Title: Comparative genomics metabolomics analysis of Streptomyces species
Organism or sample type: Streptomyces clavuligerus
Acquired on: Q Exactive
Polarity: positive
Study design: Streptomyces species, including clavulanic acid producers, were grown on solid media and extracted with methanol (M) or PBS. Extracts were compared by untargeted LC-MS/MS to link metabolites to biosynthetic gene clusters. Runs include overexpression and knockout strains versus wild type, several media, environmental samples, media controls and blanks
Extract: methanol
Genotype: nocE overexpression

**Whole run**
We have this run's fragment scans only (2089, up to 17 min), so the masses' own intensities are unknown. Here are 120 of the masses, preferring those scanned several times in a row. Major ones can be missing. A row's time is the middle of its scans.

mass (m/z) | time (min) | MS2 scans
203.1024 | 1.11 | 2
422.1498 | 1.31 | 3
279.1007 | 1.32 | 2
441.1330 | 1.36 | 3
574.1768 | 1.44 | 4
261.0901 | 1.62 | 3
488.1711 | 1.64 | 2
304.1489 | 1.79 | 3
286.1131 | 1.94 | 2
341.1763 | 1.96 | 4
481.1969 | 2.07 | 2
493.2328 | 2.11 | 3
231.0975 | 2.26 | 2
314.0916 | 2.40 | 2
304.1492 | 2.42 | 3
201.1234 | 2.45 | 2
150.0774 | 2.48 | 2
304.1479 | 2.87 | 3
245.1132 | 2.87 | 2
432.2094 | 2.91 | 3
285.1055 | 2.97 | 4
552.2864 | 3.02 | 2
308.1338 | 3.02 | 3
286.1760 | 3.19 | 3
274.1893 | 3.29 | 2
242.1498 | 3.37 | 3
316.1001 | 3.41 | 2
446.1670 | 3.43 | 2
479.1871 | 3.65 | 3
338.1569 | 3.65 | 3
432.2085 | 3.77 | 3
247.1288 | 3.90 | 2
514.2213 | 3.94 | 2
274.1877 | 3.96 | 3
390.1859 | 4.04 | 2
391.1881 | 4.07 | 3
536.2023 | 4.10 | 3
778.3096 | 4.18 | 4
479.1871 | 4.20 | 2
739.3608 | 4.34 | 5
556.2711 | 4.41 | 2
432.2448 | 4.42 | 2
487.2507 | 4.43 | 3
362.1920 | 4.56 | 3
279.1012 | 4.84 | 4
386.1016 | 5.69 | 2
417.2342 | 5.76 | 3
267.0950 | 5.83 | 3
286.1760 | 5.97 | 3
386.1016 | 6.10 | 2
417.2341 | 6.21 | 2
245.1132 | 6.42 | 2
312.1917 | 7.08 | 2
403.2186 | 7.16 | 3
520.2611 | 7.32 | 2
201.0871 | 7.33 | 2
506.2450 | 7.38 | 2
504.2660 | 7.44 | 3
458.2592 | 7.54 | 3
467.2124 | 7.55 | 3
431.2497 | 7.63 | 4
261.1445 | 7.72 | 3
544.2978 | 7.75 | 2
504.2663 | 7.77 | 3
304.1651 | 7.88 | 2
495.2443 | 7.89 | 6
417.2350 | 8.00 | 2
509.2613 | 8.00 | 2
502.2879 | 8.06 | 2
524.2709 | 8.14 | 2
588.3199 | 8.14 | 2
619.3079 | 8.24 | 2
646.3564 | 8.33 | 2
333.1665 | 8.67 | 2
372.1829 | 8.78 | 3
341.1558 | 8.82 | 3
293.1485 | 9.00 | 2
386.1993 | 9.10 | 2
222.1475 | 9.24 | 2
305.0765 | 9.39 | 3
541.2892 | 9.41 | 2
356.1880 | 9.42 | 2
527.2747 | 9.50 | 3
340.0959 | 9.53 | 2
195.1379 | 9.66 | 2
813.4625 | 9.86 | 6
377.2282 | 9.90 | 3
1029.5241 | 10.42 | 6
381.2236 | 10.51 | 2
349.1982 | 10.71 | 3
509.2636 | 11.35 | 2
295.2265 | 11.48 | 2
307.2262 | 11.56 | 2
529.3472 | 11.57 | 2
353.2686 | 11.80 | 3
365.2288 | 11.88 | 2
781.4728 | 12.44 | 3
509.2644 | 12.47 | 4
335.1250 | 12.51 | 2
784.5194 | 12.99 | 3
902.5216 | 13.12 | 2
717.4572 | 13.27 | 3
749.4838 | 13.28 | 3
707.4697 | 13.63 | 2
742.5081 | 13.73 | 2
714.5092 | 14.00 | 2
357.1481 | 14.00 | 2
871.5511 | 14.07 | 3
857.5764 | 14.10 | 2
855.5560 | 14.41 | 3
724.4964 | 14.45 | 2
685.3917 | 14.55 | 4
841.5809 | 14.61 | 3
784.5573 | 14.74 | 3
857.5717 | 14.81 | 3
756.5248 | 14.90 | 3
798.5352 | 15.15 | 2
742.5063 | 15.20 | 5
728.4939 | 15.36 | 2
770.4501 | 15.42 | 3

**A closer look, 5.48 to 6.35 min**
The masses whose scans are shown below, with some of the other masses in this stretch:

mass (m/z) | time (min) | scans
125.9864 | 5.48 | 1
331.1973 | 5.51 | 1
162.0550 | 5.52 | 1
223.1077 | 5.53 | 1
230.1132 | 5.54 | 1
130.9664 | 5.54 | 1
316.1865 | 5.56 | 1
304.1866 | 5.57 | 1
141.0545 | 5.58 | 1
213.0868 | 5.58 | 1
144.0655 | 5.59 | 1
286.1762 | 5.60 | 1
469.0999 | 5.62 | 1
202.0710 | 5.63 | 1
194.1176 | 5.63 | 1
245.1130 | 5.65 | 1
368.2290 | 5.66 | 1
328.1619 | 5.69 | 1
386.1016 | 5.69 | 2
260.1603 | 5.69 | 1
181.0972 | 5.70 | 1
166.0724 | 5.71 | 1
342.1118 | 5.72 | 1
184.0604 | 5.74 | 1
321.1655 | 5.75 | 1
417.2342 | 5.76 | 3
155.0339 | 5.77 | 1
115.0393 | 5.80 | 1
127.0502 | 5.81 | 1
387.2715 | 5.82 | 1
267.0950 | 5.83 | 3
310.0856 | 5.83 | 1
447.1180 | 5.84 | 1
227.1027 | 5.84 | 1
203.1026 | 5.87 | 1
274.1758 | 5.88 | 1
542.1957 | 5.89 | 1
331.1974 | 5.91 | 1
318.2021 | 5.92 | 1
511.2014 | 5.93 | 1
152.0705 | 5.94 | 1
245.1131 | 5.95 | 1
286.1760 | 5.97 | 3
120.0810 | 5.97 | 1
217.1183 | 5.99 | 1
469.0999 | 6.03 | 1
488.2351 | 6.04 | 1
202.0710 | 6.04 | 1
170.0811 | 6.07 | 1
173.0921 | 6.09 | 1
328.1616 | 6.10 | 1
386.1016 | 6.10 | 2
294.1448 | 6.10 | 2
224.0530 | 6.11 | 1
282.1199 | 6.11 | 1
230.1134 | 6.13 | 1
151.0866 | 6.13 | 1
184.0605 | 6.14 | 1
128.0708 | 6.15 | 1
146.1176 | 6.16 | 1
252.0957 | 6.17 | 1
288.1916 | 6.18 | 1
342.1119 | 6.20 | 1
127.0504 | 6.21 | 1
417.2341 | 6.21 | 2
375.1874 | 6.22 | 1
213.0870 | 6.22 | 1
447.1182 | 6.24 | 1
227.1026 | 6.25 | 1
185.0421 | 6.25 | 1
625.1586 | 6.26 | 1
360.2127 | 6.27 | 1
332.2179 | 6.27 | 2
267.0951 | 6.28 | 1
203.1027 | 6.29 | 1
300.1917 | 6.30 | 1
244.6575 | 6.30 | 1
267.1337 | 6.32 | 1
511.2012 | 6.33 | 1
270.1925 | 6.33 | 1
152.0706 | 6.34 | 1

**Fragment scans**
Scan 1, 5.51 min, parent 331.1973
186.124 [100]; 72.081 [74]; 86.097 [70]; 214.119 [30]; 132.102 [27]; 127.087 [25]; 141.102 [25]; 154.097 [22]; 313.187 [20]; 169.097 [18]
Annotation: [M+H]+ of C14H26N4O5; a weak lead is Asn-Val-Val, CC(C)C(NC(=O)C(NC(=O)C(N)CC(N)=O)C(C)C)C(=O)O or something close to it.
Annotated peaks: 313.187 C14H25N4O4+ loss of H2O | 214.119 C9H16N3O3+ | 186.124 C8H16N3O2+ | 169.097 C8H13N2O2+ | 154.097 C7H12N3O+ | 141.102 C7H13N2O+ | 132.102 C6H14NO2+ | 127.087 C6H11N2O+ | 86.097 C5H12N+ | 72.081 C4H10N+
Candidates for C14H26N4O5 [M+H]+, with the chance of each: Asn-Val-Val, CC(C)C(NC(=O)C(NC(=O)C(N)CC(N)=O)C(C)C)C(=O)O (0.35) | Gln-Ala-Leu, CC(C)CC(NC(=O)C(C)NC(=O)C(N)CCC(N)=O)C(=O)O (0.04) | none of these (0.61)

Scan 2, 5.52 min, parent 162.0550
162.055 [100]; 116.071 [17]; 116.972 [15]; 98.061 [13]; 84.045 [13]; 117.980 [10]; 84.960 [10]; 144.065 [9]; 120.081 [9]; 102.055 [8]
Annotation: Ion C9H8NO2+, likely [M+H]+ of C9H7NO2; structure open.

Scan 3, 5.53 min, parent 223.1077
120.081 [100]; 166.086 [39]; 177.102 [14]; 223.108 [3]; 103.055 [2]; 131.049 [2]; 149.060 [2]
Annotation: [M+H]+ of Glycyl-L-phenylalanine (C11H14N2O3); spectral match. O=C(CN)NC(Cc1ccccc1)C(=O)O.
Annotated peaks: 223.108 C11H15N2O3+ (precursor) | 177.102 C10H13N2O+ loss of CH2O2 | 166.086 C9H12NO2+ loss of C2H3NO | 149.060 C9H9O2+ loss of C2H6N2O | 131.049 C9H7O+ loss of C2H8N2O2 | 120.081 C8H10N+ phenylalanine immonium | 103.055 C8H7+

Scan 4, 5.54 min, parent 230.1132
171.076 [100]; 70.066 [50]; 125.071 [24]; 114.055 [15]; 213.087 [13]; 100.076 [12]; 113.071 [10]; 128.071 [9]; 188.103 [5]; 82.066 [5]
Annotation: Ion formula C9H16N3O4+; adduct and structure open. Class: Carboxylic acids and derivatives.
Annotated peaks: 213.087 C9H13N2O4+ loss of NH3 | 188.103 C7H14N3O3+ loss of C2H2O | 171.076 C7H11N2O3+ loss of C2H5NO | 128.071 C6H10NO2+ | 125.071 C6H9N2O+ | 114.055 C5H8NO2+ | 113.071 C5H9N2O+ | 100.076 C5H10NO+ | 82.066 C5H8N+ | 70.066 C4H8N+

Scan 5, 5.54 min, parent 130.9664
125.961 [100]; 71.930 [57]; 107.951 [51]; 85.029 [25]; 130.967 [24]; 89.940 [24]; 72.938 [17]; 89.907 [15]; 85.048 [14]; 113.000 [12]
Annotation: Likely inorganic or metal-containing ion.

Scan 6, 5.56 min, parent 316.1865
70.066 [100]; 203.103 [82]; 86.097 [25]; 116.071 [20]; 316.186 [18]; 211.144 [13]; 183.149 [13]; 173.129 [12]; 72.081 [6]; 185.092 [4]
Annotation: [M+H]+ of C14H25N3O5; a weak lead is Leu-Pro-Ser, CC(C)CC(N)C(=O)N1CCCC1C(=O)NC(CO)C(=O)O or something close to it.
Annotated peaks: 316.186 C14H26N3O5+ (precursor) | 211.144 C11H19N2O2+ | 203.103 C8H15N2O4+ | 185.092 C8H13N2O3+ | 183.149 C10H19N2O+ | 173.129 C8H17N2O2+ | 116.071 C5H10NO2+ | 86.097 C5H12N+ | 72.081 C4H10N+ | 70.066 C4H8N+

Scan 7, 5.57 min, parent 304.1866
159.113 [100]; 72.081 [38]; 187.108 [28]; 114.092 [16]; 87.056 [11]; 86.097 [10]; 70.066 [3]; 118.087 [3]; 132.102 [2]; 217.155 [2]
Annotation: [M+H]+ of C13H25N3O5; a weak lead is Ser-Val-Val, CC(C)C(NC(=O)C(NC(=O)C(N)CO)C(C)C)C(=O)O or something close to it.
Annotated peaks: 187.108 C8H15N2O3+ | 159.113 C7H15N2O2+ | 114.092 C6H12NO+ | 87.056 C3H7N2O+ | 86.097 C5H12N+ | 72.081 C4H10N+

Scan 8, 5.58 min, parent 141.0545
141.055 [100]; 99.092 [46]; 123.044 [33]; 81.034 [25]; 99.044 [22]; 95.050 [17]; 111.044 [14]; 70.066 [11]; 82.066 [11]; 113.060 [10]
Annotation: Neutral losses: H2O to 123.044, C2H2O to 99.044, CH2O2 to 95.050, C2H4O2 to 81.034. Small ions: 123.044 C7H7O2+, 113.060 C6H9O2+, 111.044 C6H7O2+, 99.044 C5H7O2+, 95.050 C6H7O+, 81.034 C5H5O+.

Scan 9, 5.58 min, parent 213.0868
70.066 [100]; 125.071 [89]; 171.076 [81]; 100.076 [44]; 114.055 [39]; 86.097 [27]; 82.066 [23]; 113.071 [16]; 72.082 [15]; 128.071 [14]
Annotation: Ion C9H13N2O4+, likely [M+H]+ of C9H12N2O4; structure open. Class: Carboxylic acids and derivatives.
Annotated peaks: 171.076 C7H11N2O3+ loss of C2H2O | 128.071 C6H10NO2+ loss of C3H3NO2 | 125.071 C6H9N2O+ loss of C3H4O3 | 114.055 C5H8NO2+ loss of C4H5NO2 | 113.071 C5H9N2O+ | 100.076 C5H10NO+ | 82.066 C5H8N+ | 72.082 C4H10N+ | 70.066 C4H8N+

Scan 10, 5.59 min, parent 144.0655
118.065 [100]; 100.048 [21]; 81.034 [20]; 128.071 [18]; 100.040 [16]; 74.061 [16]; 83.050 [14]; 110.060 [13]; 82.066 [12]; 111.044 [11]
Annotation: Ion formula C6H10NO3+; adduct and structure open. Possibly formed in the source.

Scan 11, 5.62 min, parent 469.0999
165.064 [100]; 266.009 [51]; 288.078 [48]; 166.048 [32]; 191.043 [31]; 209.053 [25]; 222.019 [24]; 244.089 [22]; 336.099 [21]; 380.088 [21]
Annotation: Likely Cephamycin C, COC1(NC(=O)CCCC(N)C(=O)O)C(=O)N2C(C(=O)O)=C(COC(N)=O)CSC21 or a close isomer (C16H22N4O9S, [M+Na]+).
Annotated peaks: 336.099 C13H19N3NaO4S+ | 288.078 C12H15N3NaO2S+ | 244.089 C11H15N3NaS+ | 209.053 C7H10N2NaO4+ | 191.043 C7H8N2NaO3+ | 166.048 C6H9NNaO3+ | 165.064 C6H10N2NaO2+
Candidates for C16H22N4O9S [M+Na]+, with the chance of each: Cephamycin C, COC1(NC(=O)CCCC(N)C(=O)O)C(=O)N2C(C(=O)O)=C(COC(N)=O)CSC21 (0.22) | COC1C(=O)N2C(C(=O)O)=C(COC(N)=O)C(NC(=O)CCCC(N)C(=O)O)SC12 (0.04) | none of these (0.74)

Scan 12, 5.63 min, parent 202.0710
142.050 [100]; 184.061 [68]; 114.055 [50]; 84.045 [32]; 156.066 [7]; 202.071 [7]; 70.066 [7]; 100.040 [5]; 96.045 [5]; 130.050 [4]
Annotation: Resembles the [M+H]+ spectrum of N-acetyl-dl-glutamic acid (CC(=O)NC(CCC(=O)O)C(=O)O, m/z 190.0710); the precursor differs by +C. Ion C8H12NO5+, neutral C8H11NO5. The scaffold is a hypothesis.
Annotated peaks: 202.071 C8H12NO5+ (precursor) | 184.061 C8H10NO4+ loss of H2O | 156.066 C7H10NO3+ loss of CH2O2 | 142.050 C6H8NO3+ loss of C2H4O2 | 130.050 C5H8NO3+ loss of C3H4O2 | 114.055 C5H8NO2+ loss of C3H4O3 | 100.040 C4H6NO2+ | 96.045 C5H6NO+ | 84.045 C4H6NO+ | 70.066 C4H8N+

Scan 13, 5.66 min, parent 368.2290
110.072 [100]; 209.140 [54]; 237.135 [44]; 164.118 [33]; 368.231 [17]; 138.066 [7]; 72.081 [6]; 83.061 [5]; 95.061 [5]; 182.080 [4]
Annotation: Ion C17H30N5O4+, likely [M+H]+ of C17H29N5O4; structure open.
Annotated peaks: 368.231 C17H30N5O4+ (precursor) | 237.135 C11H17N4O2+ | 209.140 C10H17N4O+ | 164.118 C9H14N3+ | 138.066 C6H8N3O+ | 110.072 C5H8N3+ | 95.061 C5H7N2+ | 83.061 C4H7N2+ | 72.081 C4H10N+
Candidates for C17H29N5O4 [M+H]+, with the chance of each: CCC(C)C(NC(=O)C(NC(=O)C(N)Cc1cnc[nH]1)C(C)C)C(=O)O (0.17) | CC(C)CC(NC(=O)C(NC(=O)C(N)Cc1cnc[nH]1)C(C)C)C(=O)O (0.06) | none of these (0.77)

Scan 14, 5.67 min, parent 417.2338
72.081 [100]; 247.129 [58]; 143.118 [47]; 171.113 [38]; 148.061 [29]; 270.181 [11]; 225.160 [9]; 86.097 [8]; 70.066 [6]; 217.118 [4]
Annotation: Ion C18H33N4O7+, likely [M+H]+ of C18H32N4O7; structure open.
Annotated peaks: 270.181 C13H24N3O3+ | 247.129 C10H19N2O5+ | 225.160 C12H21N2O2+ | 171.113 C8H15N2O2+ | 148.061 C5H10NO4+ | 143.118 C7H15N2O+ | 86.097 C5H12N+ | 72.081 C4H10N+ | 70.066 C4H8N+
Candidates for C18H32N4O7 [M+H]+, with the chance of each: CC(C)CC(NC(=O)CN)C(=O)NC(C(=O)NC(CCC(=O)O)C(=O)O)C(C)C (in silico) (0.10) | CCC(C)C(NC(=O)CN)C(=O)NC(C(=O)NC(CCC(=O)O)C(=O)O)C(C)C (in silico) (0.03) | none of these (0.87)

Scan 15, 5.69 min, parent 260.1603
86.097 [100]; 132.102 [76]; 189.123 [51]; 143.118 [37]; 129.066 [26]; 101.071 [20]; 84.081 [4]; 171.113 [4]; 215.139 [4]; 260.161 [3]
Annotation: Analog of Gly-Ile (CCC(C)C(NC(=O)CN)C(=O)O); mass difference +71.0371, +C3H5NO. Formula C11H21N3O4, [M+H]+. The formula is firmer than the structure.
Annotated peaks: 260.161 C11H22N3O4+ (precursor) | 215.139 C10H19N2O3+ loss of CH3NO | 189.123 C8H17N2O3+ loss of C3H5NO | 171.113 C8H15N2O2+ loss of C3H7NO2 | 143.118 C7H15N2O+ | 132.102 C6H14NO2+ | 86.097 C5H12N+ | 84.081 C5H10N+

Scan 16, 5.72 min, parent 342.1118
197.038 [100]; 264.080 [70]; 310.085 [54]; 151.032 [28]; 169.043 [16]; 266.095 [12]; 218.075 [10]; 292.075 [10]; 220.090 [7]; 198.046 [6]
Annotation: Ion C14H20N3O5S+, likely [M+H]+ of C14H19N3O5S; structure open.
Annotated peaks: 310.085 C13H16N3O4S+ loss of CH4O | 292.075 C13H14N3O3S+ | 266.095 C12H16N3O2S+ loss of C2H4O3 | 264.080 C12H14N3O2S+ loss of C2H6O3 | 220.090 C11H14N3S+ | 218.075 C11H12N3S+ | 197.038 C8H9N2O2S+ | 169.043 C7H9N2OS+ | 151.032 C7H7N2S+

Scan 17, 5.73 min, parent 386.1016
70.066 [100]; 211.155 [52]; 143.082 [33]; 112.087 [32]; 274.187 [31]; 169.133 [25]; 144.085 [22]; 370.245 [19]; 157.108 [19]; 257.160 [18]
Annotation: Ion C15H20N3O7S+, likely [M+H]+ of C15H19N3O7S; structure open. This scan alone may not settle the call.
Annotated peaks: 169.133 C9H17N2O+ | 144.085 C7H14NS+ | 143.082 C6H11N2O2+ | 112.087 C5H10N3+ | 70.066 C4H8N+

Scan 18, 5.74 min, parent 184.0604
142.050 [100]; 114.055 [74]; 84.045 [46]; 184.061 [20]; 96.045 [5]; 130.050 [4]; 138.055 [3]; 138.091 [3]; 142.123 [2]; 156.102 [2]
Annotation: Tentatively 1-(2-carboxyethyl)-5-oxopyrrolidine-2-carboxylic acid, O=C(O)CCN1C(=O)CCC1C(=O)O (C8H11NO5, [M+H-H2O]+).
Annotated peaks: 184.061 C8H10NO4+ (precursor) | 142.050 C6H8NO3+ loss of C2H2O | 130.050 C5H8NO3+ loss of C3H2O | 114.055 C5H8NO2+ loss of C3H2O2 | 96.045 C5H6NO+ loss of C3H4O3 | 84.045 C4H6NO+
Candidates, with the chance of each: 1-(2-carboxyethyl)-5-oxopyrrolidine-2-carboxylic acid, O=C(O)CCN1C(=O)CCC1C(=O)O as [M+H-H2O]+ (0.53) | 2-(1-carboxyethylamino)pentanedioic acid, CC(NC(CCC(=O)O)C(=O)O)C(=O)O as [M+H-2H2O]+ (0.04) | none of these (0.43)

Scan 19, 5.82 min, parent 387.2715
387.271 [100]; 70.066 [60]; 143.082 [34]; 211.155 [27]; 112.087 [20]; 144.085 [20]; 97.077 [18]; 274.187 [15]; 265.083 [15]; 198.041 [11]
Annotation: Ion C17H35N6O4+, likely [M+H]+ of C17H34N6O4; structure open. Class: Polypeptides.
Annotated peaks: 387.271 C17H35N6O4+ (precursor) | 274.187 C11H24N5O3+ | 211.155 C10H19N4O+ | 143.082 C6H11N2O2+ | 112.087 C5H10N3+ | 97.077 C5H9N2+ | 70.066 C4H8N+
Candidates for C17H34N6O4 [M+H]+, with the chance of each: Arg-Val-Ile, CCC(C)C(NC(=O)C(NC(=O)C(N)CCCN=C(N)N)C(C)C)C(=O)O (0.16) | Arg-Val-Leu, CC(C)CC(NC(=O)C(NC(=O)C(N)CCCN=C(N)N)C(C)C)C(=O)O (0.05) | none of these (0.79)

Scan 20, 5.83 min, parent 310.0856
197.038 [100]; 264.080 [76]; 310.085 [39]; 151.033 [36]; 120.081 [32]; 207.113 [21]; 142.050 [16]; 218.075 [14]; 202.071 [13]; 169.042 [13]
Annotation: Ion C13H16N3O4S+, likely [M+H]+ of C13H15N3O4S; structure open.
Annotated peaks: 310.085 C13H16N3O4S+ (precursor) | 264.080 C12H14N3O2S+ loss of CH2O2 | 218.075 C11H12N3S+ loss of C2H4O4 | 207.113 C11H15N2O2+ | 197.038 C8H9N2O2S+ | 151.033 C7H7N2S+ | 142.050 C6H8NO3+ | 120.081 C8H10N+

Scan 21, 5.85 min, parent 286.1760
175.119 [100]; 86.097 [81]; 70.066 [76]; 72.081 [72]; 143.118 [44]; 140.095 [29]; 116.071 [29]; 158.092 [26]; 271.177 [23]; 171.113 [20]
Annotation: Ion C13H24N3O4+, likely [M+H]+ of C13H23N3O4; structure open.
Annotated peaks: 171.113 C8H15N2O2+ | 158.092 C6H12N3O2+ | 143.118 C7H15N2O+ | 116.071 C5H10NO2+ | 86.097 C5H12N+ | 72.081 C4H10N+ | 70.066 C4H8N+

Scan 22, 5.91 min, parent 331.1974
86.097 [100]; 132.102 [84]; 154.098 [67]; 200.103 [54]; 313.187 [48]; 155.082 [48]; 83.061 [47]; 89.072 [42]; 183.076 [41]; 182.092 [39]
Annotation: Ion C14H27N4O5+, likely [M+H]+ of C14H26N4O5; structure open.
Annotated peaks: 313.187 C14H25N4O4+ loss of H2O | 200.103 C8H14N3O3+ | 183.076 C8H11N2O3+ | 182.092 C8H12N3O2+ | 155.082 C7H11N2O2+ | 154.098 C7H12N3O+ | 132.102 C6H14NO2+ | 89.072 C3H9N2O+ | 86.097 C5H12N+ | 83.061 C4H7N2+
Candidates for C14H26N4O5 [M+H]+, with the chance of each: Gln-Ala-Leu, CC(C)CC(NC(=O)C(C)NC(=O)C(N)CCC(N)=O)C(=O)O (0.11) | none of these (0.89)

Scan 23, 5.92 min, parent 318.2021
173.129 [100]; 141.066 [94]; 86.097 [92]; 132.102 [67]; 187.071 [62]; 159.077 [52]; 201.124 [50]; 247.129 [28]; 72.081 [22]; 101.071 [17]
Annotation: Ion C14H28N3O5+, likely [M+H]+ of C14H27N3O5; structure open. Class: Polypeptides.
Annotated peaks: 247.129 C10H19N2O5+ loss of C4H9N | 201.124 C9H17N2O3+ | 187.071 C7H11N2O4+ | 173.129 C8H17N2O2+ | 159.077 C6H11N2O3+ | 141.066 C6H9N2O2+ | 132.102 C6H14NO2+ | 101.071 C4H9N2O+ | 86.097 C5H12N+ | 72.081 C4H10N+
Candidates for C14H27N3O5 [M+H]+, with the chance of each: Thr-Val-Val, CC(C)C(NC(=O)C(NC(=O)C(N)C(C)O)C(C)C)C(=O)O (0.15) | Ser-Leu-Val, CC(C)CC(NC(=O)C(N)CO)C(=O)NC(C(=O)O)C(C)C (0.03) | none of these (0.82)

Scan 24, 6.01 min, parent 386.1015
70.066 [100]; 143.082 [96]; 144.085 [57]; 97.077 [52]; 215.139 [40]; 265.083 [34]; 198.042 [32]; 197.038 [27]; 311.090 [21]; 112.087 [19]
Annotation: Small ions: 143.082 C6H11N2O2+, 112.087 C5H10N3+, 97.077 C5H9N2+, 70.066 C4H8N+. Often a marker: 70.066 (proline immonium); isomers are possible.

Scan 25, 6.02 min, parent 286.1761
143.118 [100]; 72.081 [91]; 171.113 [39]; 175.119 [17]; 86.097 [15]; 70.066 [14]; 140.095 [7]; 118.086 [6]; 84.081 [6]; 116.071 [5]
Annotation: Ion C13H24N3O4+, likely [M+H]+ of C13H23N3O4; structure open. This scan alone may not settle the call.
Annotated peaks: 171.113 C8H15N2O2+ | 143.118 C7H15N2O+ | 118.086 C5H12NO2+ | 116.071 C5H10NO2+ | 86.097 C5H12N+ | 84.081 C5H10N+ | 72.081 C4H10N+ | 70.066 C4H8N+

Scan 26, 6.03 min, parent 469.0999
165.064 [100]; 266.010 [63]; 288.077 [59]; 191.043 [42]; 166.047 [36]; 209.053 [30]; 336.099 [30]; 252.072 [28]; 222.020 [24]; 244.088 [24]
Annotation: Likely Cephamycin C, COC1(NC(=O)CCCC(N)C(=O)O)C(=O)N2C(C(=O)O)=C(COC(N)=O)CSC21 or a close isomer (C16H22N4O9S, [M+Na]+).
Annotated peaks: 336.099 C13H19N3NaO4S+ | 288.077 C12H15N3NaO2S+ | 252.072 C8H14NO8+ | 209.053 C7H10N2NaO4+ | 191.043 C7H8N2NaO3+ | 166.047 C6H9NNaO3+ | 165.064 C6H10N2NaO2+
Candidates for C16H22N4O9S [M+Na]+, with the chance of each: Cephamycin C, COC1(NC(=O)CCCC(N)C(=O)O)C(=O)N2C(C(=O)O)=C(COC(N)=O)CSC21 (0.22) | COC1C(=O)N2C(C(=O)O)=C(COC(N)=O)C(NC(=O)CCCC(N)C(=O)O)SC12 (0.04) | none of these (0.74)

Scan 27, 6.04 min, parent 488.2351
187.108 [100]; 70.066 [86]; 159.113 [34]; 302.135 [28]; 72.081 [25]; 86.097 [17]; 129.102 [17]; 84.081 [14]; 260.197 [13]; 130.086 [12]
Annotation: Ion C20H34N5O9+, likely [M+H]+ of C20H33N5O9; structure open.
Annotated peaks: 302.135 C12H20N3O6+ | 260.197 C12H26N3O3+ | 187.108 C8H15N2O3+ | 159.113 C7H15N2O2+ | 130.086 C6H12NO2+ | 129.102 C6H13N2O+ | 86.097 C5H12N+ | 84.081 C5H10N+ | 72.081 C4H10N+ | 70.066 C4H8N+

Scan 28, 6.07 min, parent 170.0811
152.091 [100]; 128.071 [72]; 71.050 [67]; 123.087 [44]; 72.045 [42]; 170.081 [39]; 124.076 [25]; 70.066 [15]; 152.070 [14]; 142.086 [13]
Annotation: Ion formula C8H12NO3+; adduct and structure open.
Annotated peaks: 170.081 C8H12NO3+ (precursor) | 152.070 C8H10NO2+ loss of H2O | 142.086 C7H12NO2+ loss of CO | 128.071 C6H10NO2+ loss of C2H2O | 124.076 C7H10NO+ loss of CH2O2 | 72.045 C3H6NO+ loss of C5H6O2 | 71.050 C4H7O+ loss of C4H5NO2 | 70.066 C4H8N+

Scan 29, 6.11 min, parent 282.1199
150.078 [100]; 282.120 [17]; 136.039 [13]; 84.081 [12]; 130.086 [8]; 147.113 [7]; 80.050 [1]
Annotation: Ion formula C11H16N5O4+; adduct and structure open.
Annotated peaks: 282.120 C11H16N5O4+ (precursor) | 150.078 C6H8N5+ | 136.039 C7H6NO2+ | 130.086 C6H12NO2+ | 84.081 C5H10N+

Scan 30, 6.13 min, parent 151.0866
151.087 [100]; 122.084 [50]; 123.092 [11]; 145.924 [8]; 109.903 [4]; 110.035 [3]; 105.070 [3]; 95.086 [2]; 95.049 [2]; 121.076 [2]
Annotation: Ion C8H11N2O+, likely [M+H]+ of C8H10N2O; structure open.
Annotated peaks: 151.087 C8H11N2O+ (precursor) | 123.092 C7H11N2+ loss of CO | 122.084 C7H10N2+• | 121.076 C7H9N2+ loss of CH2O | 95.086 C7H11+ loss of CN2O | 95.049 C6H7O+ loss of C2H4N2

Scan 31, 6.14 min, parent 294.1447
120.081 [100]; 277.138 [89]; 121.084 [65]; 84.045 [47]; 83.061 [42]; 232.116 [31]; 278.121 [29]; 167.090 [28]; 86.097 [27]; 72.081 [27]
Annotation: [M+H]+ of C14H19N3O4; a weak lead is Gln-Phe, NC(=O)CCC(N)C(=O)NC(Cc1ccccc1)C(=O)O or something close to it.
Annotated peaks: 120.081 C8H10N+ | 86.097 C5H12N+ | 84.045 C4H6NO+ | 83.061 C4H7N2+ | 72.081 C4H10N+
Candidates for C14H19N3O4 [M+H]+, with the chance of each: Gln-Phe, NC(=O)CCC(N)C(=O)NC(Cc1ccccc1)C(=O)O (0.40) | none of these (0.60)

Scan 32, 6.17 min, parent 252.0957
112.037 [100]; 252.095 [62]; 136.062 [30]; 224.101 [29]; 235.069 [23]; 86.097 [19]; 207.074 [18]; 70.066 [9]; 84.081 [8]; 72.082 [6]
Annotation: Ion formula C9H15N3NaO4+; adduct and structure open. This ion alone may not settle the call.
Annotated peaks: 252.095 C9H15N3NaO4+ (precursor) | 235.069 C9H12N2NaO4+ loss of NH3 | 224.101 C8H15N3NaO3+ loss of CO | 207.074 C8H12N2NaO3+ loss of CH3NO | 112.037 C3H7NNaO2+ | 86.097 C5H12N+ | 84.081 C5H10N+ | 72.082 C4H10N+ | 70.066 C4H8N+

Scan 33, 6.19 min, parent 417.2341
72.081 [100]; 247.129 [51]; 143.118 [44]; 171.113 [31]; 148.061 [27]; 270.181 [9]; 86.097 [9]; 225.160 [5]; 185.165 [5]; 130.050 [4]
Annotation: Ion C18H33N4O7+, likely [M+H]+ of C18H32N4O7; structure open.
Annotated peaks: 270.181 C13H24N3O3+ | 247.129 C10H19N2O5+ | 225.160 C12H21N2O2+ | 185.165 C10H21N2O+ | 171.113 C8H15N2O2+ | 148.061 C5H10NO4+ | 143.118 C7H15N2O+ | 86.097 C5H12N+ | 72.081 C4H10N+
Candidates for C18H32N4O7 [M+H]+, with the chance of each: CC(C)CC(NC(=O)CN)C(=O)NC(C(=O)NC(CCC(=O)O)C(=O)O)C(C)C (in silico) (0.10) | CCC(C)C(NC(=O)CN)C(=O)NC(C(=O)NC(CCC(=O)O)C(=O)O)C(C)C (in silico) (0.03) | none of these (0.87)

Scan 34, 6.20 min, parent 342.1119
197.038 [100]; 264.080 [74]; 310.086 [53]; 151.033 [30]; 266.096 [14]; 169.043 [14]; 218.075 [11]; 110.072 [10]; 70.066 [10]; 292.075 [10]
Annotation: Ion C14H20N3O5S+, likely [M+H]+ of C14H19N3O5S; structure open.
Annotated peaks: 310.086 C13H16N3O4S+ loss of CH4O | 266.096 C12H16N3O2S+ loss of C2H4O3 | 264.080 C12H14N3O2S+ loss of C2H6O3 | 218.075 C11H12N3S+ | 197.038 C8H9N2O2S+ | 169.043 C7H9N2OS+ | 151.033 C7H7N2S+ | 110.072 C5H8N3+ | 70.066 C4H8N+

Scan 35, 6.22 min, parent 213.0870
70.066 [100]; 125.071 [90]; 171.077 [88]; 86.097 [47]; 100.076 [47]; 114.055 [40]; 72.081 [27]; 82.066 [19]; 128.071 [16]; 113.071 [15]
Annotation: Ion C9H13N2O4+, likely [M+H]+ of C9H12N2O4; structure open. Class: Carboxylic acids and derivatives.
Annotated peaks: 171.077 C7H11N2O3+ loss of C2H2O | 128.071 C6H10NO2+ loss of C3H3NO2 | 125.071 C6H9N2O+ loss of C3H4O3 | 114.055 C5H8NO2+ loss of C4H5NO2 | 113.071 C5H9N2O+ | 100.076 C5H10NO+ | 82.066 C5H8N+ | 72.081 C4H10N+ | 70.066 C4H8N+

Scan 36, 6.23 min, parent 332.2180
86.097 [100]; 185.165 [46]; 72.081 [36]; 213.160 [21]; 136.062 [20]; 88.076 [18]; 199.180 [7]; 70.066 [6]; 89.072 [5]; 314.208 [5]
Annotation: Ion C15H30N3O5+, likely [M+H]+ of C15H29N3O5; structure open. Class: Polypeptides.
Annotated peaks: 314.208 C15H28N3O4+ loss of H2O | 213.160 C11H21N2O2+ | 199.180 C11H23N2O+ | 185.165 C10H21N2O+ | 89.072 C3H9N2O+ | 88.076 C4H10NO+ | 86.097 C5H12N+ | 72.081 C4H10N+ | 70.066 C4H8N+
Candidates for C15H29N3O5 [M+H]+, with the chance of each: Ile-Ile-Ser, CCC(C)C(N)C(=O)NC(C(=O)NC(CO)C(=O)O)C(C)CC (0.09) | Ile-Leu-Ser, CCC(C)C(N)C(=O)NC(CC(C)C)C(=O)NC(CO)C(=O)O (0.08) | Leu-Ile-Ser, CCC(C)C(NC(=O)C(N)CC(C)C)C(=O)NC(CO)C(=O)O (0.07) | Leu-Leu-Ser, CC(C)CC(N)C(=O)NC(CC(C)C)C(=O)NC(CO)C(=O)O (0.05) | none of these (0.71)

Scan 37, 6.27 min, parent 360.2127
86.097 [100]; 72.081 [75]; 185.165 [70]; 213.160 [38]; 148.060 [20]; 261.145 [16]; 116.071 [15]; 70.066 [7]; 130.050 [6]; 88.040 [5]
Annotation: [M+H]+ of C16H29N3O6; a weak lead is Ile-Val-Glu, CCC(C)C(N)C(=O)NC(C(=O)NC(CCC(=O)O)C(=O)O)C(C)C or something close to it.
Annotated peaks: 261.145 C11H21N2O5+ loss of C5H9NO | 213.160 C11H21N2O2+ | 185.165 C10H21N2O+ | 148.060 C5H10NO4+ | 130.050 C5H8NO3+ | 116.071 C5H10NO2+ | 88.040 C3H6NO2+ | 86.097 C5H12N+ | 72.081 C4H10N+ | 70.066 C4H8N+
Candidates for C16H29N3O6 [M+H]+, with the chance of each: Ile-Val-Glu, CCC(C)C(N)C(=O)NC(C(=O)NC(CCC(=O)O)C(=O)O)C(C)C (0.29) | Leu-Val-Glu, CC(C)CC(N)C(=O)NC(C(=O)NC(CCC(=O)O)C(=O)O)C(C)C (0.06) | Val-Ile-Glu, CCC(C)C(NC(=O)C(N)C(C)C)C(=O)NC(CCC(=O)O)C(=O)O (0.04) | none of these (0.61)

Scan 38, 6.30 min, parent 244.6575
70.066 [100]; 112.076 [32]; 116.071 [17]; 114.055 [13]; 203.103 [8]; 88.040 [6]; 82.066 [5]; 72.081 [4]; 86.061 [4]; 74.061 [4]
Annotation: Unknown.

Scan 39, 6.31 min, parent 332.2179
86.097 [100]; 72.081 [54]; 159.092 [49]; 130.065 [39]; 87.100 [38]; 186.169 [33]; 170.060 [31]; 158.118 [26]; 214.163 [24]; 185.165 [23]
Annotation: Ion C15H30N3O5+, likely [M+H]+ of C15H29N3O5; structure open.
Annotated peaks: 185.165 C10H21N2O+ | 170.060 C11H8NO+ | 159.092 C10H11N2+ | 158.118 C8H16NO2+ | 130.065 C9H8N+ | 86.097 C5H12N+ | 72.081 C4H10N+

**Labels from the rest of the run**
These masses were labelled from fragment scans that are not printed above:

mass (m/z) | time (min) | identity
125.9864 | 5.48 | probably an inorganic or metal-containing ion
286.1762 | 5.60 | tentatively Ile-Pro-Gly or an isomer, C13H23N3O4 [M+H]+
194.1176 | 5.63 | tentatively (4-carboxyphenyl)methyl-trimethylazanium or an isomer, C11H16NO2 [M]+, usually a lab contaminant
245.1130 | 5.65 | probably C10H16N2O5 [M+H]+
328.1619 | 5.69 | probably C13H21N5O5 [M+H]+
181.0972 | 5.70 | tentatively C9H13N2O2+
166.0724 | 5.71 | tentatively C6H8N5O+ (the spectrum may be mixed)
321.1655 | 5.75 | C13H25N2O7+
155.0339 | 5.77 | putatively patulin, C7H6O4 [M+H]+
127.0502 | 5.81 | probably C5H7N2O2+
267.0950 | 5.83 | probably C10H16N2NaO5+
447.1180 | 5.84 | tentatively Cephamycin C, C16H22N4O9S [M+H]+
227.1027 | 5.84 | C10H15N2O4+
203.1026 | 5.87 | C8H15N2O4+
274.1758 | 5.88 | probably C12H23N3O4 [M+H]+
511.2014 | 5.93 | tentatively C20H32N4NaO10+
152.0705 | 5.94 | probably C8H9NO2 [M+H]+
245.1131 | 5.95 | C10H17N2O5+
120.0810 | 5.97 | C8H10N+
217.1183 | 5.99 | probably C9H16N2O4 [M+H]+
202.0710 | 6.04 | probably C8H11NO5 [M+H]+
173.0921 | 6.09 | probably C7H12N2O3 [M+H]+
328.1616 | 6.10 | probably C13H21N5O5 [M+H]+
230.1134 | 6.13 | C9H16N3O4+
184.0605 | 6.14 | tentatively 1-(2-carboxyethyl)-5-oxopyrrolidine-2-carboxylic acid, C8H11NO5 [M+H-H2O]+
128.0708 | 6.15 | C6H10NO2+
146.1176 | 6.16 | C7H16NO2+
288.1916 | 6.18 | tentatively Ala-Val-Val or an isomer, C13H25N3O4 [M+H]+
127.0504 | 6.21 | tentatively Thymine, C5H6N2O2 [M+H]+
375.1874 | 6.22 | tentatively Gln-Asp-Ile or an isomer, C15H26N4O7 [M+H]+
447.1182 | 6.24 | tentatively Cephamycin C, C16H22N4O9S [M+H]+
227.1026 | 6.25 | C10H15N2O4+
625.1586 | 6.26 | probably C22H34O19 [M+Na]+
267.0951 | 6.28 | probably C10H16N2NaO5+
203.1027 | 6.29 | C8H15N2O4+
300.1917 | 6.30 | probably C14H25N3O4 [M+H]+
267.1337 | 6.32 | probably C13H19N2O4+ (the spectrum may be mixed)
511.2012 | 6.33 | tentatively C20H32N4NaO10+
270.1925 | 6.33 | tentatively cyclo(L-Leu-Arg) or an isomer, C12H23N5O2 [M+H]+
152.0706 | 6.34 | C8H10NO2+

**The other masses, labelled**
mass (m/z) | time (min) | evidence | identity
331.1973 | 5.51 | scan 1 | tentatively Asn-Val-Val or an isomer, C14H26N4O5 [M+H]+
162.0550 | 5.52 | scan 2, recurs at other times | probably C9H7NO2 [M+H]+ (perhaps background, or a peak's tail)
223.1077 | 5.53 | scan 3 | putatively Glycyl-L-phenylalanine, C11H14N2O3 [M+H]+
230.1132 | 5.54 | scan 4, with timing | probably [M+NH4]+ of the molecule that gives 213.0868 (C9H12N2O4)
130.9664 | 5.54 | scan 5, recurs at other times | probably an inorganic or metal-containing ion (perhaps background, or a peak's tail)
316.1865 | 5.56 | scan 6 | tentatively Leu-Pro-Ser or an isomer, C14H25N3O5 [M+H]+
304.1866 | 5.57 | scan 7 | tentatively Ser-Val-Val or an isomer, C13H25N3O5 [M+H]+
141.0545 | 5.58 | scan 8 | unassigned
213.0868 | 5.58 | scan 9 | probably C9H12N2O4 [M+H]+
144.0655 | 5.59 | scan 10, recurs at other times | probably C6H10NO3+ (perhaps background, or a peak's tail)
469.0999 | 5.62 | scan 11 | likely Cephamycin C or an isomer, C16H22N4O9S [M+Na]+
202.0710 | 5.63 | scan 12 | probably C8H11NO5 [M+H]+
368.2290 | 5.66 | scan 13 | probably C17H29N5O4 [M+H]+
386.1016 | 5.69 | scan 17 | probably C15H19N3O7S [M+H]+
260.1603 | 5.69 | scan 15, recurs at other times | probably C11H21N3O4 [M+H]+ (perhaps background, or a peak's tail)
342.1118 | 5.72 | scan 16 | probably C14H19N3O5S [M+H]+
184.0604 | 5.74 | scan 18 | tentatively 1-(2-carboxyethyl)-5-oxopyrrolidine-2-carboxylic acid, C8H11NO5 [M+H-H2O]+
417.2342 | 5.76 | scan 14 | probably C18H32N4O7 [M+H]+
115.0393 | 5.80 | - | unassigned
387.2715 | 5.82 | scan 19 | probably C17H34N6O4 [M+H]+
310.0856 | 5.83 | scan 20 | probably C13H15N3O4S [M+H]+
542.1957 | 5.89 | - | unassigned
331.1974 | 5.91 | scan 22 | probably C14H26N4O5 [M+H]+
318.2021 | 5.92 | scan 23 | probably C14H27N3O5 [M+H]+
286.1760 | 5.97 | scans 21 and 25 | probably C13H23N3O4 [M+H]+
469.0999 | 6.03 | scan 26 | likely Cephamycin C or an isomer, C16H22N4O9S [M+Na]+
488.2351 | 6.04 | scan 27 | probably C20H33N5O9 [M+H]+
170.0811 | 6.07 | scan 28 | C8H12NO3+
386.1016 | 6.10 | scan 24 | unassigned
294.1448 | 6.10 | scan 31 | tentatively Gln-Phe or an isomer, C14H19N3O4 [M+H]+
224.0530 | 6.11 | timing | probably [M+Na]+ of the molecule that gives 202.0710 (C8H11NO5)
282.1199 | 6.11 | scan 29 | C11H16N5O4+
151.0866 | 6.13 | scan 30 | probably C8H10N2O [M+H]+
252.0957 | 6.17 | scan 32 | probably C9H15N3NaO4+
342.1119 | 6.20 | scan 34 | probably C14H19N3O5S [M+H]+
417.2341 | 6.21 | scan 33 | probably C18H32N4O7 [M+H]+
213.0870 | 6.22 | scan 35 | probably C9H12N2O4 [M+H]+
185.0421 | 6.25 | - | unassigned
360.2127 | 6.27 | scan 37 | tentatively Ile-Val-Glu or an isomer, C16H29N3O6 [M+H]+
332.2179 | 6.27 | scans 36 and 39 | probably C15H29N3O5 [M+H]+
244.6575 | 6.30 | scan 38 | unassigned

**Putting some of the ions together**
- At 5.58 min, 2 masses probably come from one molecule, C9H12N2O4: 213.0868 [M+H]+ and 230.1132 [M+NH4]+.
- At 6.04 min, 2 masses probably come from one molecule, C8H11NO5: 202.0710 [M+H]+ and 224.0530 [M+Na]+.